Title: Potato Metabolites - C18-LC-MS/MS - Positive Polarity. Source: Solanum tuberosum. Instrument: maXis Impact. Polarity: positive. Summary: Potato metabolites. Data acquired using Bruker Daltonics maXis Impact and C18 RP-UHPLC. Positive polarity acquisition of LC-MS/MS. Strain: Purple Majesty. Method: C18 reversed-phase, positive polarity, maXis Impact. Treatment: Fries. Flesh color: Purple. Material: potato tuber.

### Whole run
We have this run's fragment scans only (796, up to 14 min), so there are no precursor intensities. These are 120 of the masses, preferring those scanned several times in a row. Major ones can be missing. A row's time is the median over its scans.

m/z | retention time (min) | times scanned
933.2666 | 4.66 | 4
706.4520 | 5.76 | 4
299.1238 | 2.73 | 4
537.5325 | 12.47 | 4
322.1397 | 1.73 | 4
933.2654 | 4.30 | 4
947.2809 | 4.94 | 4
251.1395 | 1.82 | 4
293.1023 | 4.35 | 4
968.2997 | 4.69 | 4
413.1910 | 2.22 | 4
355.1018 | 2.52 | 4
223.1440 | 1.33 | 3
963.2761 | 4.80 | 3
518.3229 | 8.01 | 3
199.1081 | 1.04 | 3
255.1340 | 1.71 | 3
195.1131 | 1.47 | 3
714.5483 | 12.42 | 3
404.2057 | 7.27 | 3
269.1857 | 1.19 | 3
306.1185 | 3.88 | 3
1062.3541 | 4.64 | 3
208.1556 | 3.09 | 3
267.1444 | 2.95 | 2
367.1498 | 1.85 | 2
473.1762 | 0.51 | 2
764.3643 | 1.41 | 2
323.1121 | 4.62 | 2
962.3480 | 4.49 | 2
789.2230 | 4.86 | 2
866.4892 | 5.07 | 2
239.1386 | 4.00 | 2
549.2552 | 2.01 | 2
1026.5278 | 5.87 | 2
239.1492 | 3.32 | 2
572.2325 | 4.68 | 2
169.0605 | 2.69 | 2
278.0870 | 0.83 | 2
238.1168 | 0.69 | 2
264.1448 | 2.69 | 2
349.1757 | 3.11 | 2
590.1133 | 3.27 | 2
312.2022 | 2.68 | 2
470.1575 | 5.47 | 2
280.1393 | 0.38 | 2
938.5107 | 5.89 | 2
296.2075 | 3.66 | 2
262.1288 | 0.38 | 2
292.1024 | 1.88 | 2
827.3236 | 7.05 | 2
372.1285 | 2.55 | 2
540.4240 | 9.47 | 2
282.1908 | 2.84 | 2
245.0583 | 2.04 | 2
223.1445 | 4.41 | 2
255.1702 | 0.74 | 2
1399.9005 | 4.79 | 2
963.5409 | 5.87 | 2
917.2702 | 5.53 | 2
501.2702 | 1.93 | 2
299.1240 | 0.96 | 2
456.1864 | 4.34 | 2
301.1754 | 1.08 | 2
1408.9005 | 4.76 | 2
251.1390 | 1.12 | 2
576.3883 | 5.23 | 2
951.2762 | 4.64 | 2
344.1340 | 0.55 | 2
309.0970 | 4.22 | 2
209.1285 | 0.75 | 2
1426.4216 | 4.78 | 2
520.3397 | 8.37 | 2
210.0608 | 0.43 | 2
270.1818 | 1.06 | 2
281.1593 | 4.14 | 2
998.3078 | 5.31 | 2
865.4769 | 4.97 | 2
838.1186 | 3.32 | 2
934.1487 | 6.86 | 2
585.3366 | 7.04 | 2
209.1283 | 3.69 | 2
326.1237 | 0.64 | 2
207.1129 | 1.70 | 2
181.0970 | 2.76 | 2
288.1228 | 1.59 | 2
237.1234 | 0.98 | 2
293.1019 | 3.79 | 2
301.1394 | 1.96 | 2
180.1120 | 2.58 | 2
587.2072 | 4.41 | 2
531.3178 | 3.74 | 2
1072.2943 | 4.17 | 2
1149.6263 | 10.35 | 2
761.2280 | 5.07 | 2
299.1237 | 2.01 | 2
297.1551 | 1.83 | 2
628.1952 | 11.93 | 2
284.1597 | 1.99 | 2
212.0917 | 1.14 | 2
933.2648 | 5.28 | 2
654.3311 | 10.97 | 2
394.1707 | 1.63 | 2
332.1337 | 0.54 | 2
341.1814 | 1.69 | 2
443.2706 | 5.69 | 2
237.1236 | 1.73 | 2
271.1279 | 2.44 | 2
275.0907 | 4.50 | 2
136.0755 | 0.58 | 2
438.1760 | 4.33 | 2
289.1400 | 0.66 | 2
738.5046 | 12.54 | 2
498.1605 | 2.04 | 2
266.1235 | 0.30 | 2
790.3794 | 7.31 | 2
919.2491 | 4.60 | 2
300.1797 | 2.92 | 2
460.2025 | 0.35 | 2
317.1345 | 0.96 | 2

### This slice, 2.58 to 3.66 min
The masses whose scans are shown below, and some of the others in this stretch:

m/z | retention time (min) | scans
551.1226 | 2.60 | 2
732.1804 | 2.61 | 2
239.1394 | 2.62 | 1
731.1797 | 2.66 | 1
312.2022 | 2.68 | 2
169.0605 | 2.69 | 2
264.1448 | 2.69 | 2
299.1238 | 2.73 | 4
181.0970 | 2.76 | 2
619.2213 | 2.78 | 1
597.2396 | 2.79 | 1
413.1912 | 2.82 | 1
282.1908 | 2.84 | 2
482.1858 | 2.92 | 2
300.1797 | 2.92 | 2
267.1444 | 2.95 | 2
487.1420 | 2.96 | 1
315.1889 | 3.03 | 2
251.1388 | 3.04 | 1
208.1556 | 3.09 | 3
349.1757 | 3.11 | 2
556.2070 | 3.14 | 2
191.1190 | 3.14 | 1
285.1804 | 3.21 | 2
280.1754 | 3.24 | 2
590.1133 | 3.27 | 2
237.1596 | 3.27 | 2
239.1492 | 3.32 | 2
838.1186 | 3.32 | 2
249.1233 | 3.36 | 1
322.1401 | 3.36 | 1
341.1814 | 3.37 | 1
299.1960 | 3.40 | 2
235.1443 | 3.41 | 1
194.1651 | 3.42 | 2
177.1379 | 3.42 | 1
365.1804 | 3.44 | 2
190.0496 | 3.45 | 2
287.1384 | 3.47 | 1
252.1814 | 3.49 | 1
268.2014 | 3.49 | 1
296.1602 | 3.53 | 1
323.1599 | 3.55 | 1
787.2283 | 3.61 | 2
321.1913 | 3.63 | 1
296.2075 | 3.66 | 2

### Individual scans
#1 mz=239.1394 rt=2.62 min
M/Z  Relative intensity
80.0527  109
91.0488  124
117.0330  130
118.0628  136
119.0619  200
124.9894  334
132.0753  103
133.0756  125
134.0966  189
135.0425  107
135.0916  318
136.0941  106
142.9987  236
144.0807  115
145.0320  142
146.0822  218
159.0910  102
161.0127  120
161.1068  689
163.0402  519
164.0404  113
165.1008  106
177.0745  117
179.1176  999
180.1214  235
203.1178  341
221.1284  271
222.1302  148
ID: Ion formula probably C12H19N2O3+. Confidence 0.59.
Peak formulas, by exact mass: 117.0330 = C8H5O+; 133.0756 = C8H9N2+; 134.0966 = C9H12N+; 135.0916 = C8H11N2+; 144.0807 = C10H10N+; 159.0910 = C10H11N2+; 161.1068 = C10H13N2+ (loss of C2H6O3); 179.1176 = C10H15N2O+ (loss of C2H4O2); 203.1178 = C12H15N2O+ (loss of 2 H2O); 221.1284 = C12H17N2O2+ (loss of H2O)

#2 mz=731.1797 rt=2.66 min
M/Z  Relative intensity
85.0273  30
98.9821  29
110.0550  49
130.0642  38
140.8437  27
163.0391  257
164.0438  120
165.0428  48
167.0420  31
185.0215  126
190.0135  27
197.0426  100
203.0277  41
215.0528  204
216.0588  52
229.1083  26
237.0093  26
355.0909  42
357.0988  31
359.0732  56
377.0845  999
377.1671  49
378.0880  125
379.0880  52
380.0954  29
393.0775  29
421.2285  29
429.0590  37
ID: The ion is C32H36NaO18+. Confidence 1.00. Likely class: Organooxygen compounds.
Peak formulas, by exact mass: 163.0391 = C9H7O3+; 185.0215 = C9H6NaO3+; 197.0426 = C7H10NaO5+; 215.0528 = C7H12NaO6+; 359.0732 = C16H16NaO8+

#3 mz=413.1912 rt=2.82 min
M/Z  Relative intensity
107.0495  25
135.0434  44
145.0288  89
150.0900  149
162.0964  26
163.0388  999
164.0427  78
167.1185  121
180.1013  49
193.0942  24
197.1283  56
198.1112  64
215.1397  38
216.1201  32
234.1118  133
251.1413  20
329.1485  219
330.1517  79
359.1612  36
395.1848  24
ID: Likely formula C19H28N2O8 ([M+H]+, ion C19H29N2O8+). Confidence 0.93.
Peak formulas, by exact mass: 135.0434 = C8H7O2+; 145.0288 = C9H5O2+; 163.0388 = C9H7O3+; 180.1013 = C10H14NO2+; 197.1283 = C10H17N2O2+; 198.1112 = C10H16NO3+; 234.1118 = C13H16NO3+; 329.1485 = C18H21N2O4+
Ranked candidates for C19H28N2O8 [M+H]+: O=C(C=Cc1ccc(O)c(O)c1)NCCCCNCC(=O)C(O)C(O)C(O)CO (in silico), p=0.17; something else, p=0.83

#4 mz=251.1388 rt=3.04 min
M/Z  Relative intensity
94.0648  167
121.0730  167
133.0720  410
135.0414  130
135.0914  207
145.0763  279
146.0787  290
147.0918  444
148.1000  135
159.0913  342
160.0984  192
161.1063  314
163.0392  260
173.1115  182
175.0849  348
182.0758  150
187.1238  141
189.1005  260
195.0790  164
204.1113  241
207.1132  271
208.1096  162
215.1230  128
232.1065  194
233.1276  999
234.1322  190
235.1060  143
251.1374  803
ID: The ion is C13H19N2O3+. Confidence 0.92.
Peak formulas, by exact mass: 94.0648 = C6H8N+; 135.0914 = C8H11N2+; 145.0763 = C9H9N2+; 147.0918 = C9H11N2+; 148.1000 = C9H12N2+•; 159.0913 = C10H11N2+ (loss of C3H8O3); 160.0984 = C10H12N2+•; 161.1063 = C10H13N2+ (loss of C3H6O3); 163.0392 = C9H7O3+ (loss of C4H12N2); 207.1132 = C11H15N2O2+ (loss of C2H4O); 208.1096 = C12H16O3+•; 233.1276 = C13H17N2O2+ (loss of H2O); 235.1060 = C12H15N2O3+ (loss of CH4); 251.1374 = C13H19N2O3+ (precursor)

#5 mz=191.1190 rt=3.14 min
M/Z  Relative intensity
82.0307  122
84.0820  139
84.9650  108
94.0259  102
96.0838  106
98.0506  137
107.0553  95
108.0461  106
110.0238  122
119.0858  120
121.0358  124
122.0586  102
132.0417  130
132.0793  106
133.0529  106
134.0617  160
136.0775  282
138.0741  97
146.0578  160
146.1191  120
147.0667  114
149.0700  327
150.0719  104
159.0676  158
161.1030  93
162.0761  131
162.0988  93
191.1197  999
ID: By mass alone: 119.0858 C9H11+.

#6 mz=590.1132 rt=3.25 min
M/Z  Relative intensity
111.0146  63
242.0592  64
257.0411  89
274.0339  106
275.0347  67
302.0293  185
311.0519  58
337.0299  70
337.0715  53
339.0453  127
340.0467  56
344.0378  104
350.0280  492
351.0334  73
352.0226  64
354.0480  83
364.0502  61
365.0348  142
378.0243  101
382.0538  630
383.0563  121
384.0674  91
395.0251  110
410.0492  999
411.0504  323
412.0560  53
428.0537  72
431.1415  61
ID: Losses from the precursor: C6H12O6 to 410.0492. Tentative formulas, best first: C18H30N3O15P2+, score 0.31.

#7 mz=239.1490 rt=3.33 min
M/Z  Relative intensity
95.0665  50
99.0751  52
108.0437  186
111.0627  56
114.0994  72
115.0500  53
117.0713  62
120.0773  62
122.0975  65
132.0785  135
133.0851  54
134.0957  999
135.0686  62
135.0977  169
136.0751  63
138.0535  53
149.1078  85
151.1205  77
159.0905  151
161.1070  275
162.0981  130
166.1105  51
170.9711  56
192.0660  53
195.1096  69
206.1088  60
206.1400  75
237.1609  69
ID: By mass alone: 161.1070 C10H13N2+, 134.0957 C9H12N+, 115.0500 C4H7N2O2+.

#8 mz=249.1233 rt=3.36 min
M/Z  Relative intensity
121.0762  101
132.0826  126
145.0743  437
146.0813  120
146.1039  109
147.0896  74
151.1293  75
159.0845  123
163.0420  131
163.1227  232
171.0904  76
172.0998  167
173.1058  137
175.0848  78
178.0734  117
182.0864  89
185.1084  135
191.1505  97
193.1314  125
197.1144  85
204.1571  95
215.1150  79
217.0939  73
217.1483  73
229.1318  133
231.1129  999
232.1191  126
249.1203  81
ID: Ion formula probably C13H17N2O3+. Confidence 0.83.
Peak formulas, by exact mass: 121.0762 = C7H9N2+; 146.0813 = C6H12NO3+; 163.1227 = C10H15N2+ (loss of C3H2O3); 171.0904 = C11H11N2+ (loss of C2H6O3); 172.0998 = C11H12N2+•; 178.0734 = C9H10N2O2+•; 231.1129 = C13H15N2O2+ (loss of H2O); 249.1203 = C13H17N2O3+ (precursor)
Ranked candidates for C13H16N2O3 [M+H]+: Cyclic 3-hydroxymelatonin, COc1ccc2c(c1)C1(O)CCN(C(C)=O)C1N2, p=0.06; COC(=O)c1cc(C)c2nc(CC(C)O)[nH]c2c1 (in silico), p=0.04; CCC(O)c1nc2c(C)cc(C(=O)OC)cc2[nH]1 (in silico), p=0.03; something else, p=0.87

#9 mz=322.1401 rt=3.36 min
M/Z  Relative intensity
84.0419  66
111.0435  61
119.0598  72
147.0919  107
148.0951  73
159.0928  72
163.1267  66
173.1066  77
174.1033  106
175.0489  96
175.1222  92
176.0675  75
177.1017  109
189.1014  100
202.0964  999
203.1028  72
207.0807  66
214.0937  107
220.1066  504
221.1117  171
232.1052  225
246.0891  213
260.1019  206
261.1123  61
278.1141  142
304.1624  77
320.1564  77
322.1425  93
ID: By mass alone: 173.1066 C11H13N2+, 147.0919 C9H11N2+, 119.0598 C7H7N2+. Tentative formulas, best first: C15H20N3O5+, score 0.20.

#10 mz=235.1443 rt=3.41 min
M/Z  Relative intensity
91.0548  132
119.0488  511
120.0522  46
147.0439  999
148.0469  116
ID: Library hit: Coumaroyl putrescin; C13H18N2O2; [M+H]+; NCCCCNC(=O)C=Cc1ccc(O)cc1.
Peak formulas, by exact mass: 91.0548 = C7H7+ benzyl/tropylium; 119.0488 = C8H7O+; 147.0439 = C9H7O2+ coumaroyl acylium

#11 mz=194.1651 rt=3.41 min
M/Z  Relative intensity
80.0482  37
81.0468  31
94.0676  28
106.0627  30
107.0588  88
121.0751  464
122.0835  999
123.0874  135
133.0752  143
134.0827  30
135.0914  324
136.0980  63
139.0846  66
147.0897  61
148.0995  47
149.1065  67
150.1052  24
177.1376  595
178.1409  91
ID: Likely formula C11H19N3 ([M+H]+, ion C11H20N3+). Confidence 0.86. Likely class: Diazines.
Peak formulas, by exact mass: 121.0751 = C7H9N2+ (loss of C4H11N); 122.0835 = C7H10N2+•; 135.0914 = C8H11N2+ (loss of C3H9N); 149.1065 = C9H13N2+ (loss of C2H7N); 177.1376 = C11H17N2+ (loss of NH3)

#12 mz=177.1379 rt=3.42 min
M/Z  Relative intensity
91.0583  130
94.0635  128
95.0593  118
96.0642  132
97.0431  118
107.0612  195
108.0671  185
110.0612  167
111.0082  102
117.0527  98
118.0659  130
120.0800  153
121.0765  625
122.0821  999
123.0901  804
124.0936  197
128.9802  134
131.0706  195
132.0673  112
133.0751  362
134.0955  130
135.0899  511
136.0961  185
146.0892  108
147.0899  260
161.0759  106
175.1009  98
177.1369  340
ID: Appears at about the same time as scan 11, and the two masses fit one molecule, C11H19N3, as [M+H]+ there and [M+H-NH3]+ here. So this ion is probably C11H17N2+.

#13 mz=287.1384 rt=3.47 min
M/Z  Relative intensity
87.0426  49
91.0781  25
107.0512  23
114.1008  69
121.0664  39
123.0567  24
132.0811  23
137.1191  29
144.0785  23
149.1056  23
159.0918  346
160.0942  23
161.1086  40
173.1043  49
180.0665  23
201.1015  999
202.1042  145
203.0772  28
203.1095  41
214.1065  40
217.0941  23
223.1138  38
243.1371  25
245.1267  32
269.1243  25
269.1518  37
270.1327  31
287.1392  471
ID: Likely formula C16H18N2O3 ([M+H]+, ion C16H19N2O3+). This scan alone may not settle the call. Confidence 0.76.
Peak formulas, by exact mass: 159.0918 = C10H11N2+; 201.1015 = C12H13N2O+ (loss of C4H6O2); 287.1392 = C16H19N2O3+ (precursor)

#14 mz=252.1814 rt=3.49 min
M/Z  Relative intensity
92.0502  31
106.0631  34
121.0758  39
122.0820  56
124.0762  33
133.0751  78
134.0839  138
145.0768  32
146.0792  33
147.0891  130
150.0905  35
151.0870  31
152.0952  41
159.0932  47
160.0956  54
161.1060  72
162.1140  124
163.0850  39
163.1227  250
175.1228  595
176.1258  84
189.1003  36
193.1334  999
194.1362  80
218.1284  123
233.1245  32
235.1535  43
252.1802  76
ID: Likely formula C12H21N5O ([M+H]+, ion C12H22N5O+). Confidence 0.91.
Peak formulas, by exact mass: 133.0751 = C8H9N2+; 134.0839 = C8H10N2+•; 161.1060 = C10H13N2+ (loss of C2H9N3O); 162.1140 = C10H14N2+•; 163.1227 = C10H15N2+ (loss of C2H7N3O); 175.1228 = C11H15N2+ (loss of CH7N3O); 193.1334 = C11H17N2O+ (loss of CH5N3); 252.1802 = C12H22N5O+ (precursor)

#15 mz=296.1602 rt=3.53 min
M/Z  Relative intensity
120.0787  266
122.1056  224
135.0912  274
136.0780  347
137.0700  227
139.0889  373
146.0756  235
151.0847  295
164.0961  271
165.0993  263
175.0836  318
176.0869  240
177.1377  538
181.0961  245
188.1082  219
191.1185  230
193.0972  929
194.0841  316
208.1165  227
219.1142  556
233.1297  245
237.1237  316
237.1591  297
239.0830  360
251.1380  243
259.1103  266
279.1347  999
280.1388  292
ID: Ion formula probably C14H22N3O4+. Confidence 0.84.
Peak formulas, by exact mass: 135.0912 = C8H11N2+; 137.0700 = C7H9N2O+; 177.1377 = C11H17N2+; 181.0961 = C9H13N2O2+; 191.1185 = C11H15N2O+; 193.0972 = C10H13N2O2+; 194.0841 = C13H10N2+•; 237.1237 = C12H17N2O3+ (loss of C2H5NO); 237.1591 = C13H21N2O2+ (loss of CHNO2); 251.1380 = C13H19N2O3+ (loss of CH3NO); 279.1347 = C14H19N2O4+ (loss of NH3)

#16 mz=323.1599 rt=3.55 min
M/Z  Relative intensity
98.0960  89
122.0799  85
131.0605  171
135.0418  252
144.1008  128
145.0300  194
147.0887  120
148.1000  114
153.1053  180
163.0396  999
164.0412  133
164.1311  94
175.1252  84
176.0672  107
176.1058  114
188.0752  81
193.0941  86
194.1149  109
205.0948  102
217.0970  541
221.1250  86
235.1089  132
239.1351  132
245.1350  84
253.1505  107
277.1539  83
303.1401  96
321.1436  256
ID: Ion formula probably C16H23N2O5+.

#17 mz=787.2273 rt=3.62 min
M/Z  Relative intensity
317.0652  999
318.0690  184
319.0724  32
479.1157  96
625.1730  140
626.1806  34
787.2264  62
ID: The ion is C34H43O21+. Confidence 1.00.
Peak formulas, by exact mass: 317.0652 = C16H13O7+; 479.1157 = C22H23O12+; 625.1730 = C28H33O16+; 787.2264 = C34H43O21+ (precursor)
Ranked candidates: COc1cc(-c2oc3cc(OC4OC(COC5OC(C)C(O)C(O)C5O)C(O)C(O)C4O)cc(O)c3c(=O)c2OC2OC(CO)C(O)C(O)C2O)ccc1O as [M+H]+, p=0.12; COc1cc(-c2oc3cc(OC4OC(CO)C(O)C(O)C4O)cc(O)c3c(=O)c2OC2OC(COC3OC(C)C(O)C(O)C3O)C(O)C(O)C2O)ccc1O as [M+H]+, p=0.08; COc1ccc(-c2oc3cc(OC4OC(CO)C(O)C(O)C4O)cc(O)c3c(=O)c2OC2OC(COC3OC(C)C(O)C(O)C3O)C(O)C(O)C2O)cc1O as [M+H]+, p=0.07; COc1cc(-c2[o+]c3cc(O)cc(OC4OC(CO)C(O)C(O)C4O)c3cc2OC2OC(COC3OC(C)C(O)C(O)C3O)C(O)C(O)C2O)cc(O)c1O as [M]+, p=0.07; something else, p=0.66

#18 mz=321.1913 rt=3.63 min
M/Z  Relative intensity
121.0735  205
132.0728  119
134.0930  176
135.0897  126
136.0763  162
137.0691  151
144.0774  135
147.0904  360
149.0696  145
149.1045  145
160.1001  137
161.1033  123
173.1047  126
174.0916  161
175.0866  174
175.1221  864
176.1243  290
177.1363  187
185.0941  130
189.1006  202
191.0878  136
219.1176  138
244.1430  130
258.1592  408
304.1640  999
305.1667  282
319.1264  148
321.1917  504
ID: Ion formula probably C16H25N4O3+. Confidence 0.74.
Peak formulas, by exact mass: 134.0930 = C4H12N3O2+; 136.0763 = C8H10NO+; 147.0904 = C9H11N2+; 149.0696 = C8H9N2O+; 161.1033 = C5H13N4O2+; 174.0916 = C11H12NO+; 175.0866 = C10H11N2O+; 175.1221 = C11H15N2+; 185.0941 = C11H11N3+•; 244.1430 = C14H18N3O+ (loss of C2H7NO2); 258.1592 = C15H20N3O+ (loss of CH5NO2); 304.1640 = C16H22N3O3+ (loss of NH3); 321.1917 = C16H25N4O3+ (precursor)

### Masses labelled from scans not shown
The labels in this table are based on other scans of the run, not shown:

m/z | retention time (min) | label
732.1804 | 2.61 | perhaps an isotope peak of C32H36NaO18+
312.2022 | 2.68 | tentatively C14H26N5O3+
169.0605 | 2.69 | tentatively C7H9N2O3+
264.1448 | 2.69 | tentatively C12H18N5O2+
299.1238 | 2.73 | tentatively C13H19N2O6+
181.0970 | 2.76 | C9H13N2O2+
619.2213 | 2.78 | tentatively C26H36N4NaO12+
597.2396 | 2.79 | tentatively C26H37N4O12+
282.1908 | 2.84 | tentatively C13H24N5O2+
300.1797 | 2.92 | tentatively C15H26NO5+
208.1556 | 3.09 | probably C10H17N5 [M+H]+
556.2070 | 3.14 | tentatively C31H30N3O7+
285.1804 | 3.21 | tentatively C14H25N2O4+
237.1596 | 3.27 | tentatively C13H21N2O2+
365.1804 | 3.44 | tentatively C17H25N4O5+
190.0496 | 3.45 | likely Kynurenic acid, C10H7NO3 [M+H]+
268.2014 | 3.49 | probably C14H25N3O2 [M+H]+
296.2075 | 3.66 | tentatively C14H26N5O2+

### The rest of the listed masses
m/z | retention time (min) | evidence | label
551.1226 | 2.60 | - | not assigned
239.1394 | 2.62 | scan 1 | tentatively C12H19N2O3+
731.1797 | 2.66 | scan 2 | C32H36NaO18+
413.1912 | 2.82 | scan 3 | probably C19H28N2O8 [M+H]+
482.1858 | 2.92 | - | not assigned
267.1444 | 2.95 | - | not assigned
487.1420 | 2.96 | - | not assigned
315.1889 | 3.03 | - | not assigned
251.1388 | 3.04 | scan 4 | C13H19N2O3+
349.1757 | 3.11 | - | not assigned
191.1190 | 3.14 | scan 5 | not assigned
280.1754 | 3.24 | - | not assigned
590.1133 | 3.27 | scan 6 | not assigned
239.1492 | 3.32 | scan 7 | not assigned
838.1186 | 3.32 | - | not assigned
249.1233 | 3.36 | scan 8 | tentatively C13H17N2O3+
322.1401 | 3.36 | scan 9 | not assigned
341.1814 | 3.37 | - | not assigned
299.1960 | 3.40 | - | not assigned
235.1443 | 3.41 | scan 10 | putatively Coumaroyl putrescin, C13H18N2O2 [M+H]+
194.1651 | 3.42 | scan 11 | probably C11H19N3 [M+H]+
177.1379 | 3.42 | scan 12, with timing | probably [M+H-NH3]+ of the molecule that gives 194.1651 (C11H19N3)
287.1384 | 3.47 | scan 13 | probably C16H18N2O3 [M+H]+
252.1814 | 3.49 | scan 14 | probably C12H21N5O [M+H]+
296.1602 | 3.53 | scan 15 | tentatively C14H22N3O4+
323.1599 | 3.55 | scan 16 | tentatively C16H23N2O5+
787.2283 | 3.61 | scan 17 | C34H43O21+
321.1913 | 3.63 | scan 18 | tentatively C16H25N4O3+

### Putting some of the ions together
- At 3.42 min, 2 masses probably come from one molecule, C11H19N3: 194.1651 [M+H]+ and 177.1379 [M+H-NH3]+.